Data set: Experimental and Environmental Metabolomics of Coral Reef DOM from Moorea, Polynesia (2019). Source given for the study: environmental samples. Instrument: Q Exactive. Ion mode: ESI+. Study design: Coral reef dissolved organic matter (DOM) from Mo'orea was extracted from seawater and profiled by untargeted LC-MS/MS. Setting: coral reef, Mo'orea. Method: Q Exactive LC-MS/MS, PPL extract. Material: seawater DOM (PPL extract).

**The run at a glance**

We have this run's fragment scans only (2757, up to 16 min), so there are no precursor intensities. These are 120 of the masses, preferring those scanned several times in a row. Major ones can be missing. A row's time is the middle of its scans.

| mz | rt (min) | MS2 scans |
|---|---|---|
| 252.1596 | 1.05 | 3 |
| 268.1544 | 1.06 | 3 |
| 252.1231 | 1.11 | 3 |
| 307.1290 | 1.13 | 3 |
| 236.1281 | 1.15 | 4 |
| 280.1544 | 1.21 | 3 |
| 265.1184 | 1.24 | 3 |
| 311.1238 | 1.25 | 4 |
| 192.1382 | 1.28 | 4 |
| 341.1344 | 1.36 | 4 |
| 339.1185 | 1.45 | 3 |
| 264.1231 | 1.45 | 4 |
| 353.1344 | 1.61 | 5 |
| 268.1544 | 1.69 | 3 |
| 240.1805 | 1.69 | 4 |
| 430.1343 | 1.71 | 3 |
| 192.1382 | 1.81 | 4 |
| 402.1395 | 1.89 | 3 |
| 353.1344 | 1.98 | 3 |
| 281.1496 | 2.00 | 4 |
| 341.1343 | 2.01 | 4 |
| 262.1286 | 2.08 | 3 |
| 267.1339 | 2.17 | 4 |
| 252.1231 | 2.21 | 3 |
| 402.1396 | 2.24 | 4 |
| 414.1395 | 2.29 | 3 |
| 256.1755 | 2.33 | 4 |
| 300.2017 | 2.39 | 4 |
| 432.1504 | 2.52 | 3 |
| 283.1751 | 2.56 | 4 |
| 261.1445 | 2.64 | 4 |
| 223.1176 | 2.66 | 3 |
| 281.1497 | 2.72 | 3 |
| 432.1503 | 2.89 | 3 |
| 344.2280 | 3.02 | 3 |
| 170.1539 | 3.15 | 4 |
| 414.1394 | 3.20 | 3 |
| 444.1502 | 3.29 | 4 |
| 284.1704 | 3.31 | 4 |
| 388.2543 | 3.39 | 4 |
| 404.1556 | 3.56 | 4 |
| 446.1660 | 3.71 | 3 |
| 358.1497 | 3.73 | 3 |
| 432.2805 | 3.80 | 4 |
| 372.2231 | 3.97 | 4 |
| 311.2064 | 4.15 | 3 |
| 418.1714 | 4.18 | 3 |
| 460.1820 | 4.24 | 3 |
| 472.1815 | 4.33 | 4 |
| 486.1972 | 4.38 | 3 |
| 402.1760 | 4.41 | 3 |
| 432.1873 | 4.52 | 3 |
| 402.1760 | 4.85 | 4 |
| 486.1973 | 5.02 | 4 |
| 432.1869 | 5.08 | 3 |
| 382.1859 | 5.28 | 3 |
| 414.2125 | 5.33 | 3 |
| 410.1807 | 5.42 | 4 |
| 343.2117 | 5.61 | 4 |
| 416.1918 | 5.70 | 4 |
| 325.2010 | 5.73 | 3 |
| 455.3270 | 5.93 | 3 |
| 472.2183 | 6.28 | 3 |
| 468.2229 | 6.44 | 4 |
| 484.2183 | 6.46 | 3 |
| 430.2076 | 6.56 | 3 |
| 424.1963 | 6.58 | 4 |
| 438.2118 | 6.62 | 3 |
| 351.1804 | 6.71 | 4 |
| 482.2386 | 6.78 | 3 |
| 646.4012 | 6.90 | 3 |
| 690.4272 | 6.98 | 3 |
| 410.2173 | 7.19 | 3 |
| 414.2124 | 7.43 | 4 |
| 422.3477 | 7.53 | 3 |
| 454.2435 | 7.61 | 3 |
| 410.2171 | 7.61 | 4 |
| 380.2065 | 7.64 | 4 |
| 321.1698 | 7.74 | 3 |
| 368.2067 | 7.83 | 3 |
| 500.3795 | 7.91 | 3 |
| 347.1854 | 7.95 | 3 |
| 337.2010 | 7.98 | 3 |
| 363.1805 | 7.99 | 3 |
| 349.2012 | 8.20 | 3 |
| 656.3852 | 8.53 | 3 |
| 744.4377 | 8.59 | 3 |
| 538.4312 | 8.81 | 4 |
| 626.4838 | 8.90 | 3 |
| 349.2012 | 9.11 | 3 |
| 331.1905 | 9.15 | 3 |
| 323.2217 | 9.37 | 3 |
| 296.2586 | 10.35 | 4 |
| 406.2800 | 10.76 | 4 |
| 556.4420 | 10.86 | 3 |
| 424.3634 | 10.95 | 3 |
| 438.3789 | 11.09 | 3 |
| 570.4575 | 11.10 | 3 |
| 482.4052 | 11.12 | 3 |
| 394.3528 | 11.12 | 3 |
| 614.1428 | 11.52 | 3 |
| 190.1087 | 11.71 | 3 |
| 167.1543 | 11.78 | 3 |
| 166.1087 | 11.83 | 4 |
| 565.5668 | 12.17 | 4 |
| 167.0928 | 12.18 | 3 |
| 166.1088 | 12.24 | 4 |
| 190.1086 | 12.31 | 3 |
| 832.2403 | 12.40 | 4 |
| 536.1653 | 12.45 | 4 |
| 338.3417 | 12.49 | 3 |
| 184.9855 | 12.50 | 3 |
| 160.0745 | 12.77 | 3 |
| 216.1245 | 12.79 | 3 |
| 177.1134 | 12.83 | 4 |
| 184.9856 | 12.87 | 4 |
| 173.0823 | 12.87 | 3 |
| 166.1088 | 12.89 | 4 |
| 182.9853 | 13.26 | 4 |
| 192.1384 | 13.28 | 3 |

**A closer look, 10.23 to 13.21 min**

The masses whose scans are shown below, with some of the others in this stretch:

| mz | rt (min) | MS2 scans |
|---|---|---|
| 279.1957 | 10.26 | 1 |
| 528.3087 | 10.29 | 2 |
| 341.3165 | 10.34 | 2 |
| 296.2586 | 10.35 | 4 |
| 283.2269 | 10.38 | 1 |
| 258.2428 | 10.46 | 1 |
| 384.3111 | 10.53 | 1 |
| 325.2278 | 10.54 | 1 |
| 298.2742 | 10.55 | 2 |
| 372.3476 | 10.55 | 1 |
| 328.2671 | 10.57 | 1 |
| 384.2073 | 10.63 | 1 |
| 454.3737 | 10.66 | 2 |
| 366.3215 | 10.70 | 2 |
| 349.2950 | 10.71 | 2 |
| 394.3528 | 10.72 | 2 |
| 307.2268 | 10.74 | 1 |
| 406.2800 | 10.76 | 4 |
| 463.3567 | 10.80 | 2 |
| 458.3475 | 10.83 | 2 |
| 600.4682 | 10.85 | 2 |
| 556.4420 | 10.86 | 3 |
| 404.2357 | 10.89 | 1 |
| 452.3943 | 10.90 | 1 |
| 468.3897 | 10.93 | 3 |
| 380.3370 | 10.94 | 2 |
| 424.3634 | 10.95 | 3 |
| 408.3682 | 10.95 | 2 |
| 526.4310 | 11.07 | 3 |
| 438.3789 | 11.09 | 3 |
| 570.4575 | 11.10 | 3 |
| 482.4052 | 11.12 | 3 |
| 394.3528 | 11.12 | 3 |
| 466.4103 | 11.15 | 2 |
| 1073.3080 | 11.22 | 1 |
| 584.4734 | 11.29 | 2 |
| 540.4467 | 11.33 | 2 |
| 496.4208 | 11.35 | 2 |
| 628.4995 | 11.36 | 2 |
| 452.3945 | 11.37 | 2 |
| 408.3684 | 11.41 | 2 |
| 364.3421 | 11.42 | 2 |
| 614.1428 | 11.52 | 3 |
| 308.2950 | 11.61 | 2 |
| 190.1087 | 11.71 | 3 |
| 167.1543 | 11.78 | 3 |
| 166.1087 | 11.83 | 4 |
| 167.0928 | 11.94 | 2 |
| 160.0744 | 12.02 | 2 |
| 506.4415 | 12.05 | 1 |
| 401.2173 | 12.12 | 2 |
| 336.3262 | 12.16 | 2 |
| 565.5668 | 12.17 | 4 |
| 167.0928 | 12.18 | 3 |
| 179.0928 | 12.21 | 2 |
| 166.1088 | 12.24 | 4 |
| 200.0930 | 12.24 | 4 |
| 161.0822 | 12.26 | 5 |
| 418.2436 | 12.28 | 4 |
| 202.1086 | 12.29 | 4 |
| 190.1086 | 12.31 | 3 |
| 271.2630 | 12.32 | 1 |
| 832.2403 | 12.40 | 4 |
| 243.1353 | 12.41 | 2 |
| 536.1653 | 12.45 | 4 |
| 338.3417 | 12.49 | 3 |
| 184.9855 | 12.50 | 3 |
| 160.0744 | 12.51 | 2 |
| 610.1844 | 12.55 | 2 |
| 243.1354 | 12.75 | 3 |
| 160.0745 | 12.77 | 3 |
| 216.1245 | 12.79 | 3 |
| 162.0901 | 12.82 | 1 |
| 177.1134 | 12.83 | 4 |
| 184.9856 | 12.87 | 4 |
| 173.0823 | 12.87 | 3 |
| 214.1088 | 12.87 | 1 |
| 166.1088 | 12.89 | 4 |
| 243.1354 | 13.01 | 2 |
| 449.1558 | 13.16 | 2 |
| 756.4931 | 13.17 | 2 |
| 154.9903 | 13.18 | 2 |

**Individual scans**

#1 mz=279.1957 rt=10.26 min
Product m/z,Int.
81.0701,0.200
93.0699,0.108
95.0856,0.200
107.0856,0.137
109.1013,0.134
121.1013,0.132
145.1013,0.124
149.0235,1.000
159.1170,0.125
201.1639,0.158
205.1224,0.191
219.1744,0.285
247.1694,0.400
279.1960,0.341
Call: The ion is C17H27O3+. (p = 1.00).
Assigned peaks: 279.1960 precursor; 247.1694 C16H23O2+ (CH4O lost); 219.1744 C15H23O+ (C2H4O2 lost); 205.1224 C13H17O2+ (C4H10O lost); 201.1639 C15H21+ (C2H6O3 lost); 159.1170 C12H15+; 145.1013 C11H13+; 121.1013 C9H13+; 109.1013 C8H13+; 107.0856 C8H11+; 95.0856 C7H11+; 93.0699 C7H9+; 81.0701 C6H9+

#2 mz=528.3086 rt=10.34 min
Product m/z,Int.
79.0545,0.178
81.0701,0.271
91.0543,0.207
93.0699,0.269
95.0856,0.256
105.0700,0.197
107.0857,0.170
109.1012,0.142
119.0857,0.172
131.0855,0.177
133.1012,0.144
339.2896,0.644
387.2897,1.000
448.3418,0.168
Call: lysophosphatidylethanolamine; LPE 22:5; C27H46NO7P; [M+H]+. Double-bond position and branching are not determined.
Assigned peaks: 448.3418 C27H46NO4+ (HPO3 lost); 387.2897 C25H39O3+; 339.2896 C21H39O3+; 133.1012 C10H13+; 131.0855 C10H11+; 119.0857 C9H11+; 109.1012 C8H13+; 107.0857 C8H11+; 105.0700 C8H9+; 95.0856 C7H11+; 93.0699 C7H9+; 91.0543 C7H7+; 81.0701 C6H9+; 79.0545 C6H7+

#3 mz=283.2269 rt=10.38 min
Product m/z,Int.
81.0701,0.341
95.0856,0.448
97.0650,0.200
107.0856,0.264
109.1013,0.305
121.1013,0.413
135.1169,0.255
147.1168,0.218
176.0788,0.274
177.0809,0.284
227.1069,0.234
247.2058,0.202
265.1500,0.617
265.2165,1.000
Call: The ion is C17H31O3+. (p = 0.99).
Assigned peaks: 265.2165 C17H29O2+ (H2O lost); 247.2058 C17H27O+ (2 H2O lost); 147.1168 C11H15+; 135.1169 C10H15+; 121.1013 C9H13+; 109.1013 C8H13+; 107.0856 C8H11+; 97.0650 C6H9O+; 95.0856 C7H11+; 81.0701 C6H9+

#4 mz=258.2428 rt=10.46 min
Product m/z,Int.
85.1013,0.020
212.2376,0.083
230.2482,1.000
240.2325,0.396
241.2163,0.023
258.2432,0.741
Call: Ion C15H32NO2+, likely [M+H]+ of C15H31NO2; structure open. (p = 0.94).
Assigned peaks: 258.2432 precursor; 240.2325 C15H30NO+ (H2O lost); 230.2482 C14H32NO+ (CO lost); 212.2376 C14H30N+ (CH2O2 lost)

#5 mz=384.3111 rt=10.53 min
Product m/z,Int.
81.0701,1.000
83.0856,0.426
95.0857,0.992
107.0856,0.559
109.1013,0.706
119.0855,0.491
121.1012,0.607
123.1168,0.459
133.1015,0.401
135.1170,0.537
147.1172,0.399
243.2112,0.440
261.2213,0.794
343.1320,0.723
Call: The ion is C22H42NO4+. (p = 0.99).
Assigned peaks: 147.1172 C11H15+; 135.1170 C10H15+; 133.1015 C10H13+; 123.1168 C9H15+; 121.1012 C9H13+; 119.0855 C9H11+; 109.1013 C8H13+; 107.0856 C8H11+; 95.0857 C7H11+; 83.0856 C6H11+; 81.0701 C6H9+

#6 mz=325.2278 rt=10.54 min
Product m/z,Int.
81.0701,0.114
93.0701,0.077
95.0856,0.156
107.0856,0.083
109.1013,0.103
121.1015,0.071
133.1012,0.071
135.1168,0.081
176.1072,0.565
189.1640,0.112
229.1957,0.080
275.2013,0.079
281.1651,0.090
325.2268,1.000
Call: The ion is C21H29N2O+. (p = 1.00). Class: Benzene and substituted derivatives.
Assigned peaks: 325.2268 precursor; 281.1651 C18H21N2O+ (C3H8 lost); 229.1957 C17H25+ (C4H4N2O lost); 189.1640 C14H21+; 176.1072 C11H14NO+; 135.1168 C10H15+; 133.1012 C10H13+; 121.1015 C9H13+; 109.1013 C8H13+; 107.0856 C8H11+; 95.0856 C7H11+; 93.0701 C7H9+; 81.0701 C6H9+

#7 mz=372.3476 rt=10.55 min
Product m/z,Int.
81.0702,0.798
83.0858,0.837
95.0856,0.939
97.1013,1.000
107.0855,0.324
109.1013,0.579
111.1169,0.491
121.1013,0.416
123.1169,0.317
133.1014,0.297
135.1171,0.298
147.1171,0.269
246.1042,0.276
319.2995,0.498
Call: The ion is C22H46NO3+. (p = 1.00).
Assigned peaks: 319.2995 C22H39O+ (2 H2O + NH3 lost); 147.1171 C11H15+; 135.1171 C10H15+; 133.1014 C10H13+; 123.1169 C9H15+; 121.1013 C9H13+; 111.1169 C8H15+; 109.1013 C8H13+; 107.0855 C8H11+; 97.1013 C7H13+; 95.0856 C7H11+; 83.0858 C6H11+; 81.0702 C6H9+

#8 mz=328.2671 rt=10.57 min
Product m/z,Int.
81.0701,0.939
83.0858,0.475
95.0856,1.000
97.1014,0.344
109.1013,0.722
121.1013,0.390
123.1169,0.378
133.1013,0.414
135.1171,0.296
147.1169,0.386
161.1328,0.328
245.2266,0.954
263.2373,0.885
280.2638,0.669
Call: Level 4: C19H37NOS | [M+H]+.
Assigned peaks: 280.2638 C18H34NO+ (CH4S lost); 263.2373 C18H31O+; 245.2266 C18H29+; 161.1328 C12H17+; 147.1169 C11H15+; 135.1171 C10H15+; 133.1013 C10H13+; 123.1169 C9H15+; 121.1013 C9H13+; 109.1013 C8H13+; 97.1014 C7H13+; 95.0856 C7H11+; 83.0858 C6H11+; 81.0701 C6H9+

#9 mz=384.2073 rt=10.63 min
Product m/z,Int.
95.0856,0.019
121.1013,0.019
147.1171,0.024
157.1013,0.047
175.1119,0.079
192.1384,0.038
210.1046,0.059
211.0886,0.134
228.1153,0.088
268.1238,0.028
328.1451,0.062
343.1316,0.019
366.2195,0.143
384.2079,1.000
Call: Best ion formula, uncertain: C18H32NaO7+. The selected precursor is its M+1 isotope peak.

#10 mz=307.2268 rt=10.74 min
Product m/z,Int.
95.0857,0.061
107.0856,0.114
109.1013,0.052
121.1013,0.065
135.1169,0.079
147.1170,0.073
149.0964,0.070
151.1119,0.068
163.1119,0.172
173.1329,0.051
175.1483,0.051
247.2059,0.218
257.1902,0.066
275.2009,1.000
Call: Ion C19H31O3+, likely [M+H]+ of C19H30O3; structure open. (p = 0.92).
Assigned peaks: 275.2009 C18H27O2+ (CH4O lost); 257.1902 C18H25O+; 247.2059 C17H27O+ (C2H4O2 lost); 175.1483 C13H19+; 173.1329 C13H17+; 163.1119 C11H15O+; 151.1119 C10H15O+; 149.0964 C10H13O+; 147.1170 C11H15+; 135.1169 C10H15+; 121.1013 C9H13+; 109.1013 C8H13+; 107.0856 C8H11+; 95.0857 C7H11+

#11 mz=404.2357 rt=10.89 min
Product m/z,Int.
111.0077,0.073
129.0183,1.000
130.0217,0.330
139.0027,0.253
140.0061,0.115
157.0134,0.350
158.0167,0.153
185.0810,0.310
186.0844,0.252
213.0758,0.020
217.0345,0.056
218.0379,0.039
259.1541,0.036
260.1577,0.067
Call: By mass alone: 157.0134 C6H5O5+, 129.0183 C5H5O4+, 111.0077 C5H3O3+.

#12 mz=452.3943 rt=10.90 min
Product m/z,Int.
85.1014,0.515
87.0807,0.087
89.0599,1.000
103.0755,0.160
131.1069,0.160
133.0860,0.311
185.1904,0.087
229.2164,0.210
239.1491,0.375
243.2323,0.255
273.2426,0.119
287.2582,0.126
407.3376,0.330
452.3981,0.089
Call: Ion C24H54NO6+, likely [M+NH4]+ of C24H50O6; structure open. (p = 0.91).
Assigned peaks: 452.3981 precursor; 407.3376 C22H47O6+ (C2H7N lost); 243.2323 C15H31O2+; 239.1491 C10H23O6+; 229.2164 C14H29O2+; 185.1904 C12H25O+; 131.1069 C7H15O2+; 103.0755 C5H11O2+; 87.0807 C5H11O+; 85.1014 C6H13+

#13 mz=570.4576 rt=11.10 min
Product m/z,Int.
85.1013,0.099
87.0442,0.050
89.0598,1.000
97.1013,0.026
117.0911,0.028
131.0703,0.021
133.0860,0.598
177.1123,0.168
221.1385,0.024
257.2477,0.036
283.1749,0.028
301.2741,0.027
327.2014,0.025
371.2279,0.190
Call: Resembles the [M+NH4]+ spectrum of Polidocanol (CCCCCCCCCCCCOCCOCCOCCOCCOCCOCCOCCOCCOCCO, m/z 600.4681); the precursor differs by -CH2O. So [M+NH4]+ of C29H60O9. Treat the relationship as a lead only.
Assigned peaks: 371.2279 C16H35O9+; 327.2014 C14H31O8+; 301.2741 C18H37O3+; 283.1749 C12H27O7+; 257.2477 C16H33O2+; 221.1385 C10H21O5+; 177.1123 C8H17O4+; 133.0860 C6H13O3+; 131.0703 C6H11O3+; 117.0911 C6H13O2+; 97.1013 C7H13+; 89.0598 C4H9O2+; 87.0442 C4H7O2+; 85.1013 C6H13+

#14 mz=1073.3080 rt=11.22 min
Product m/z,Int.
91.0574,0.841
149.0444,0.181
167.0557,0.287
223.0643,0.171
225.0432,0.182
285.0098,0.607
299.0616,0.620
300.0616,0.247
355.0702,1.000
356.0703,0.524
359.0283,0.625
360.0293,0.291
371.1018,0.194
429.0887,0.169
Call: Likely siloxane background ion. (p = 0.95)

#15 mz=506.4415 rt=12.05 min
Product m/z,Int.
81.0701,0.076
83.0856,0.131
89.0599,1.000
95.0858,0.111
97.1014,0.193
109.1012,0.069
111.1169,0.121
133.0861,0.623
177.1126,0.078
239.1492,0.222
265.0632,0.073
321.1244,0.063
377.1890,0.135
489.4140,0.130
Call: Ion C28H60NO6+, likely [M+NH4]+ of C28H56O6; structure open. (p = 0.97). Class: Organooxygen compounds.
Assigned peaks: 489.4140 C28H57O6+ (NH3 lost); 239.1492 C10H23O6+; 111.1169 C8H15+; 109.1012 C8H13+; 97.1014 C7H13+; 95.0858 C7H11+; 83.0856 C6H11+; 81.0701 C6H9+
Structure candidates for C28H56O6 [M+NH4]+, most likely first: CCCCCCCCC=CCCCCCCCCOCCOCCOCCOCCOCCO, p=0.49; not listed, p=0.51

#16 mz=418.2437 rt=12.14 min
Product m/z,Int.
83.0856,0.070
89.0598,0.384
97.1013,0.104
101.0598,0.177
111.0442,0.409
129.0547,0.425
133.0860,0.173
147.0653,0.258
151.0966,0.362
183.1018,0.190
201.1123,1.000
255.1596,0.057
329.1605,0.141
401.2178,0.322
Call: The ion is C20H36NO8+. (p = 1.00).
Assigned peaks: 401.2178 C20H33O8+ (NH3 lost); 329.1605 C16H25O7+ (C4H11NO lost); 255.1596 C14H23O4+; 201.1123 C10H17O4+; 183.1018 C10H15O3+; 151.0966 C6H15O4+; 147.0653 C6H11O4+; 133.0860 C6H13O3+; 129.0547 C6H9O3+; 111.0442 C6H7O2+; 101.0598 C5H9O2+; 97.1013 C7H13+; 89.0598 C4H9O2+; 83.0856 C6H11+

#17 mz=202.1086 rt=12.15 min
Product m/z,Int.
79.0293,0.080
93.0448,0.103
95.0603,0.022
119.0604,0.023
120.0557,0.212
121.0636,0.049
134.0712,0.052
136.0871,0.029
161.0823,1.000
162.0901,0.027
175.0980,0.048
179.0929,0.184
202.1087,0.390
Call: The ion is C10H12N5+. (p = 1.00).
Assigned peaks: 202.1087 precursor; 175.0980 C9H11N4+ (HCN lost); 161.0823 C8H9N4+ (C2H3N lost); 134.0712 C7H8N3+ (C3H4N2 lost); 120.0557 C6H6N3+ (C4H6N2 lost); 93.0448 C5H5N2+; 79.0293 C4H3N2+

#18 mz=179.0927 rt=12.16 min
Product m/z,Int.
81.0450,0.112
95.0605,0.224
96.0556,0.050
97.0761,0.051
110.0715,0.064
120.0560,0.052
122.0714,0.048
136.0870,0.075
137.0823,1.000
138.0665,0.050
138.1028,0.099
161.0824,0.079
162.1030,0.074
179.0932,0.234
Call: The ion is C8H11N4O+. (p = 0.96).
Assigned peaks: 179.0932 precursor; 161.0824 C8H9N4+ (H2O lost); 138.0665 C6H8N3O+ (C2H3N lost); 137.0823 C6H9N4+ (C2H2O lost); 136.0870 C7H10N3+ (HNCO lost); 122.0714 C6H8N3+ (C2H3NO lost); 120.0560 C6H6N3+ (C2H5NO lost); 110.0715 C5H8N3+ (C3H3NO lost); 97.0761 C5H9N2+ (C3H2N2O lost); 96.0556 C4H6N3+ (C4H5NO lost); 95.0605 C5H7N2+ (C3H4N2O lost); 81.0450 C4H5N2+ (C4H6N2O lost)

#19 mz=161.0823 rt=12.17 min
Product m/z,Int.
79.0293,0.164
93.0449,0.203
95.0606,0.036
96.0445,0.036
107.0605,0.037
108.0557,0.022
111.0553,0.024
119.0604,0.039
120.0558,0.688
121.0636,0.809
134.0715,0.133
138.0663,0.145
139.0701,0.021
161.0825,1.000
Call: The ion is C8H9N4+. (p = 1.00).
Assigned peaks: 161.0825 precursor; 134.0715 C7H8N3+ (HCN lost); 121.0636 C6H7N3+•; 120.0558 C6H6N3+ (C2H3N lost); 119.0604 C7H7N2+ (CH2N2 lost); 107.0605 C6H7N2+ (C2H2N2 lost); 95.0606 C5H7N2+ (C3H2N2 lost); 93.0449 C5H5N2+ (C3H4N2 lost); 79.0293 C4H3N2+ (C4H6N2 lost)

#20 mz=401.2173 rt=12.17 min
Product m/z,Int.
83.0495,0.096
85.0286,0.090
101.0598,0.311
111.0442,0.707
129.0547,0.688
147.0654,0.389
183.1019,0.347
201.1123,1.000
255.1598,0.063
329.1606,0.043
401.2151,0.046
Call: The ion is C20H33O8+. (p = 1.00). Class: Carboxylic acids and derivatives.
Assigned peaks: 401.2151 precursor; 329.1606 C16H25O7+ (C4H8O lost); 255.1598 C14H23O4+; 201.1123 C10H17O4+; 183.1019 C10H15O3+; 147.0654 C6H11O4+; 129.0547 C6H9O3+; 111.0442 C6H7O2+; 101.0598 C5H9O2+; 85.0286 C4H5O2+; 83.0495 C5H7O+

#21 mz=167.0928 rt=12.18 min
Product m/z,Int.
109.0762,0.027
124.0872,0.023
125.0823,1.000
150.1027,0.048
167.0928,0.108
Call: Ion C7H11N4O+, likely [M+H]+ of C7H10N4O; structure open. (p = 0.95). Class: Organonitrogen compounds.
Assigned peaks: 167.0928 precursor; 125.0823 C5H9N4+ (C2H2O lost)
Structure candidates for C7H10N4O [M+H]+, most likely first: CC(=O)Nc1nc(C)nc(C)n1 (in silico), p=0.06; CC(=O)Nc1nnc(C)c(C)n1 (in silico), p=0.05; N-[6-(methylamino)pyrimidin-4-yl]acetamide, CNc1cc(NC(C)=O)ncn1, p=0.04; not listed, p=0.85

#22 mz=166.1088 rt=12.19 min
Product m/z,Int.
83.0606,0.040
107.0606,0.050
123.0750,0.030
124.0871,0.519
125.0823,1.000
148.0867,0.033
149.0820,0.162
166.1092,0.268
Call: The ion is C7H12N5+. (p = 1.00).
Assigned peaks: 166.1092 precursor; 149.0820 C7H9N4+ (NH3 lost); 125.0823 C5H9N4+ (C2H3N lost); 124.0871 C6H10N3+ (CH2N2 lost); 107.0606 C6H7N2+ (CH5N3 lost)

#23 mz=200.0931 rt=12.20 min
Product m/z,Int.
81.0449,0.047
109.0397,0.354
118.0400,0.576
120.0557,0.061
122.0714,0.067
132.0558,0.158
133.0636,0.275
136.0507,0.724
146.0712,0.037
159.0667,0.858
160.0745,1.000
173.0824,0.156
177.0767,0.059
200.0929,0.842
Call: The ion is C10H10N5+. (p = 0.93).
Assigned peaks: 200.0929 precursor; 173.0824 C9H9N4+ (HCN lost); 160.0745 C8H8N4+•; 159.0667 C8H7N4+ (C2H3N lost); 133.0636 C7H7N3+•; 132.0558 C7H6N3+ (C3H4N2 lost); 122.0714 C6H8N3+ (C4H2N2 lost); 120.0557 C6H6N3+ (C4H4N2 lost); 118.0400 C6H4N3+ (C4H6N2 lost); 81.0449 C4H5N2+

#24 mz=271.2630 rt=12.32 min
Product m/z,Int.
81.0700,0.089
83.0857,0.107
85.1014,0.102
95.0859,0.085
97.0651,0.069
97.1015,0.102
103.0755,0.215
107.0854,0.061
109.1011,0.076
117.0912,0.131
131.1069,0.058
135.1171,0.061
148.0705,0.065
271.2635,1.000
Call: Ion C17H35O2+, likely [M+H]+ of C17H34O2; structure open. (p = 0.96).
Assigned peaks: 271.2635 precursor; 135.1171 C10H15+; 131.1069 C7H15O2+; 117.0912 C6H13O2+; 109.1011 C8H13+; 107.0854 C8H11+; 103.0755 C5H11O2+; 97.1015 C7H13+; 97.0651 C6H9O+; 95.0859 C7H11+; 85.1014 C6H13+; 83.0857 C6H11+; 81.0700 C6H9+

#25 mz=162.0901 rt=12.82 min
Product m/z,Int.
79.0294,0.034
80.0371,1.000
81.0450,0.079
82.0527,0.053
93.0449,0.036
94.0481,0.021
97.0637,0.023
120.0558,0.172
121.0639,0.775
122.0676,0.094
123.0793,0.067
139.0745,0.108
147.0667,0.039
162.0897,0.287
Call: By mass alone: 120.0558 C6H6N3+.

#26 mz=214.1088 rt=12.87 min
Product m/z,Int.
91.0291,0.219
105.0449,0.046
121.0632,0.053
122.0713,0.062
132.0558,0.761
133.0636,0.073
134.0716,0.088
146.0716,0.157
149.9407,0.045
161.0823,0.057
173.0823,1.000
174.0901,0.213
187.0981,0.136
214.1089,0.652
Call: The ion is C11H12N5+. (p = 1.00).
Assigned peaks: 214.1089 precursor; 187.0981 C10H11N4+ (HCN lost); 174.0901 C9H10N4+•; 173.0823 C9H9N4+ (C2H3N lost); 161.0823 C8H9N4+ (C3H3N lost); 146.0716 C8H8N3+ (C3H4N2 lost); 134.0716 C7H8N3+ (C4H4N2 lost); 132.0558 C7H6N3+ (C4H6N2 lost); 122.0713 C6H8N3+ (C5H4N2 lost); 105.0449 C6H5N2+; 91.0291 C5H3N2+

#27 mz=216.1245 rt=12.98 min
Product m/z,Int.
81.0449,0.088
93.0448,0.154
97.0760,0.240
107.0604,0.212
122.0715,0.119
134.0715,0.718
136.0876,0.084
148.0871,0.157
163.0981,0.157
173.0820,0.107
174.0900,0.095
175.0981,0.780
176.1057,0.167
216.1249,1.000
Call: The ion is C11H14N5+. (p = 1.00).
Assigned peaks: 216.1249 precursor; 176.1057 C9H12N4+•; 175.0981 C9H11N4+ (C2H3N lost); 174.0900 C9H10N4+•; 173.0820 C9H9N4+ (C2H5N lost); 163.0981 C8H11N4+ (C3H3N lost); 148.0871 C8H10N3+ (C3H4N2 lost); 136.0876 C7H10N3+ (C4H4N2 lost); 134.0715 C7H8N3+ (C4H6N2 lost); 122.0715 C6H8N3+ (C5H6N2 lost); 107.0604 C6H7N2+; 97.0760 C5H9N2+; 93.0448 C5H5N2+; 81.0449 C4H5N2+

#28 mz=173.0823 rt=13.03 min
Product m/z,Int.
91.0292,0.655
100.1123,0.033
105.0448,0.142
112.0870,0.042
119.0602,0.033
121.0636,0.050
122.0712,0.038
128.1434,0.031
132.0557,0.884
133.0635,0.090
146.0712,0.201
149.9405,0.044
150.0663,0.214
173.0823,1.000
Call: The ion is C9H9N4+. (p = 0.93).
Assigned peaks: 173.0823 precursor; 146.0712 C8H8N3+ (HCN lost); 133.0635 C7H7N3+•; 132.0557 C7H6N3+ (C2H3N lost); 105.0448 C6H5N2+ (C3H4N2 lost); 91.0292 C5H3N2+ (C4H6N2 lost)

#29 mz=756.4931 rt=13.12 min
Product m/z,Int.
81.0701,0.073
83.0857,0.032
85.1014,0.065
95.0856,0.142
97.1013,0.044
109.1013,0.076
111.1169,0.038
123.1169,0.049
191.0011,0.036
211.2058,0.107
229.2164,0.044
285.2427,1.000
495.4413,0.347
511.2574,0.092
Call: The fragments point to sulfoquinovosyldiacylglycerol: SQDG 14:0_14:0, C37H70O12S, [M+NH4]+. Branching and the place of the chain on the backbone are not determined.
Assigned peaks: 511.2574 C23H43O10S+; 495.4413 C31H59O4+; 285.2427 C17H33O3+; 229.2164 C14H29O2+; 211.2058 C14H27O+; 123.1169 C9H15+; 109.1013 C8H13+; 97.1013 C7H13+; 95.0856 C7H11+; 85.1014 C6H13+; 81.0701 C6H9+

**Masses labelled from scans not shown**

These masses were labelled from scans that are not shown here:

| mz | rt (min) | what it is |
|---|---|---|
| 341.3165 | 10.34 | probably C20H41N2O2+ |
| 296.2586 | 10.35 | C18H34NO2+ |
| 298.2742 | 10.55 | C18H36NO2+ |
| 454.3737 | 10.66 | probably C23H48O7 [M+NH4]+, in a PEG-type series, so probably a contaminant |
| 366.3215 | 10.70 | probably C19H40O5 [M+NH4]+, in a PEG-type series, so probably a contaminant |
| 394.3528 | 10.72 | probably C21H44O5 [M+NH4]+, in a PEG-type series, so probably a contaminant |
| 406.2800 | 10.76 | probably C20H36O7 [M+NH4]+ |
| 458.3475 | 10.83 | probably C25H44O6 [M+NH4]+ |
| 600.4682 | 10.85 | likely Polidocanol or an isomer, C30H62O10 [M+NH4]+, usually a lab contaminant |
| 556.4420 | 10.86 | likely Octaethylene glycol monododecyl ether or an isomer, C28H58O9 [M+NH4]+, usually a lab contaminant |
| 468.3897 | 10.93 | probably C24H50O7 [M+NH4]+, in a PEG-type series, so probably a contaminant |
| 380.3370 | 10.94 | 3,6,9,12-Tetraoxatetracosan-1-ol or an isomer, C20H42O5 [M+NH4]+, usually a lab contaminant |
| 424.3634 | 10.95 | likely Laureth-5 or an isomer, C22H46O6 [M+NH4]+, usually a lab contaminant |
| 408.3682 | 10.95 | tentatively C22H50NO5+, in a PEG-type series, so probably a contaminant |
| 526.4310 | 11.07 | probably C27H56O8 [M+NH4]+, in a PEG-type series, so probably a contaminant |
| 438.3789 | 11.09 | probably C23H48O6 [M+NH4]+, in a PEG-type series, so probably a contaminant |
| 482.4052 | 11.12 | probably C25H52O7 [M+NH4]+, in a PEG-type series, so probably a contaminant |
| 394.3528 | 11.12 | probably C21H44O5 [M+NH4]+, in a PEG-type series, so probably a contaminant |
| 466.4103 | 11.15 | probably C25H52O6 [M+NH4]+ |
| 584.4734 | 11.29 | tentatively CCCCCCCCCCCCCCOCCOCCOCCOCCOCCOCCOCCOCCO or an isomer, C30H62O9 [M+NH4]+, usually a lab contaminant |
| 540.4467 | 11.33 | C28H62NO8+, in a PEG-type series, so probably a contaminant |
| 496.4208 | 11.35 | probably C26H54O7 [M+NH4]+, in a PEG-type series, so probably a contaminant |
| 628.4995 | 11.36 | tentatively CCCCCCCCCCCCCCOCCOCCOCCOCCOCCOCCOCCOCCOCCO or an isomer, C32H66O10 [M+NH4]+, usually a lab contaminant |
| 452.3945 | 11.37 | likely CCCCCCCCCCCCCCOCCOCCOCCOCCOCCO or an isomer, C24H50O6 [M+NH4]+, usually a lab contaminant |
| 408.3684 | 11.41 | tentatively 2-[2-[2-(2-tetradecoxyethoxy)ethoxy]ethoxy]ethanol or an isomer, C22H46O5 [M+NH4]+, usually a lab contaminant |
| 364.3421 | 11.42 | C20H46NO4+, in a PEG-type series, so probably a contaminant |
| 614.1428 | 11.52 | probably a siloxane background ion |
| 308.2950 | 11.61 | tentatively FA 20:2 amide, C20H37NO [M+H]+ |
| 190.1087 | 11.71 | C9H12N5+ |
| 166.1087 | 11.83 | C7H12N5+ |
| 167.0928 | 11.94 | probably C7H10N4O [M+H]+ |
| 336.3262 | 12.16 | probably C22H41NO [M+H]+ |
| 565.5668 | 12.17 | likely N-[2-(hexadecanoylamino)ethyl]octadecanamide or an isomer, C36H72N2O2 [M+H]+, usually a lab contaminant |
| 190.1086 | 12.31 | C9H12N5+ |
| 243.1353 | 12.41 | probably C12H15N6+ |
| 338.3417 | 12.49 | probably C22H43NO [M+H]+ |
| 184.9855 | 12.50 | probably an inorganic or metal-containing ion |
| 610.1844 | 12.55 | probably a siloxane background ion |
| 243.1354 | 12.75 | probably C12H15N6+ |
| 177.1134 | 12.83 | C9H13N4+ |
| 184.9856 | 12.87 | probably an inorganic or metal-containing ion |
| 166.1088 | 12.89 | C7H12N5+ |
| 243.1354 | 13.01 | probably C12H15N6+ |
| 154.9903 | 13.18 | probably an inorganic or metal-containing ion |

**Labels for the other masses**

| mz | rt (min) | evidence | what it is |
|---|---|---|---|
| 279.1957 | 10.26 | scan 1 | C17H27O3+ |
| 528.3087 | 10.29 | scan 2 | LPE 22:5, C27H46NO7P [M+H]+ |
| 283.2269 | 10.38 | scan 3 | C17H31O3+ |
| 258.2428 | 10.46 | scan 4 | probably C15H31NO2 [M+H]+ |
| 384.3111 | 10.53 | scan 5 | C22H42NO4+ |
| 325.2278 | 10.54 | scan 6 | C21H29N2O+ |
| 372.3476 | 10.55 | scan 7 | C22H46NO3+ |
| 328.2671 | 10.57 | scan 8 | probably C19H37NOS [M+H]+ |
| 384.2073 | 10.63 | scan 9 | perhaps an isotope peak of C18H32NaO7+ |
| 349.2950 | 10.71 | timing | probably [M+H]+ of the molecule that gives 366.3215 (C19H40O5), in a PEG-type series, so probably a contaminant |
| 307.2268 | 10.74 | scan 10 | probably C19H30O3 [M+H]+ |
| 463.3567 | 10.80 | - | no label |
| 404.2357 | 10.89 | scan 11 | no label |
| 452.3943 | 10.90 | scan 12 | probably C24H50O6 [M+NH4]+, in a PEG-type series, so probably a contaminant |
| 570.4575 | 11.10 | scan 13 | probably C29H60O9 [M+NH4]+, in a PEG-type series, so probably a contaminant |
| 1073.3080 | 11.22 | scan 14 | probably a siloxane background ion |
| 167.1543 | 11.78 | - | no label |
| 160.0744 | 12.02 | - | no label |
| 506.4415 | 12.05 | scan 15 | probably C28H56O6 [M+NH4]+ |
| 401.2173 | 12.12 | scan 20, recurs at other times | C20H33O8+ (perhaps background, or a peak's tail) |
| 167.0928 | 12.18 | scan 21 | probably C7H10N4O [M+H]+ |
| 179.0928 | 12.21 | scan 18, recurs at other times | C8H11N4O+ (perhaps background, or a peak's tail) |
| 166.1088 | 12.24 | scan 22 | C7H12N5+ |
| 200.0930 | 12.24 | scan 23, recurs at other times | C10H10N5+ (perhaps background, or a peak's tail) |
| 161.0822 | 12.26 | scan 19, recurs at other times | C8H9N4+ (perhaps background, or a peak's tail) |
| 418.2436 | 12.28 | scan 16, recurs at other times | C20H36NO8+ (perhaps background, or a peak's tail) |
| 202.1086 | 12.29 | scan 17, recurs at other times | C10H12N5+ (perhaps background, or a peak's tail) |
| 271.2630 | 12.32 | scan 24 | probably C17H34O2 [M+H]+ |
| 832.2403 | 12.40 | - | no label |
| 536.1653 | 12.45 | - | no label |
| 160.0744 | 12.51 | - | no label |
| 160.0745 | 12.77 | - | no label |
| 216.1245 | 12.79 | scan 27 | C11H14N5+ |
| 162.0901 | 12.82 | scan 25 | no label |
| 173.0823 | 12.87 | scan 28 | C9H9N4+ |
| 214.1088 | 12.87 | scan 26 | C11H12N5+ |
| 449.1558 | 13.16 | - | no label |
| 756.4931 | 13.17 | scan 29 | SQDG 14:0_14:0, C37H70O12S [M+NH4]+ |

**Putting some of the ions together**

- At 10.70 min, 2 masses probably come from one molecule, C19H40O5, in a PEG-type series, so probably a contaminant: 366.3215 [M+NH4]+ and 349.2950 [M+H]+.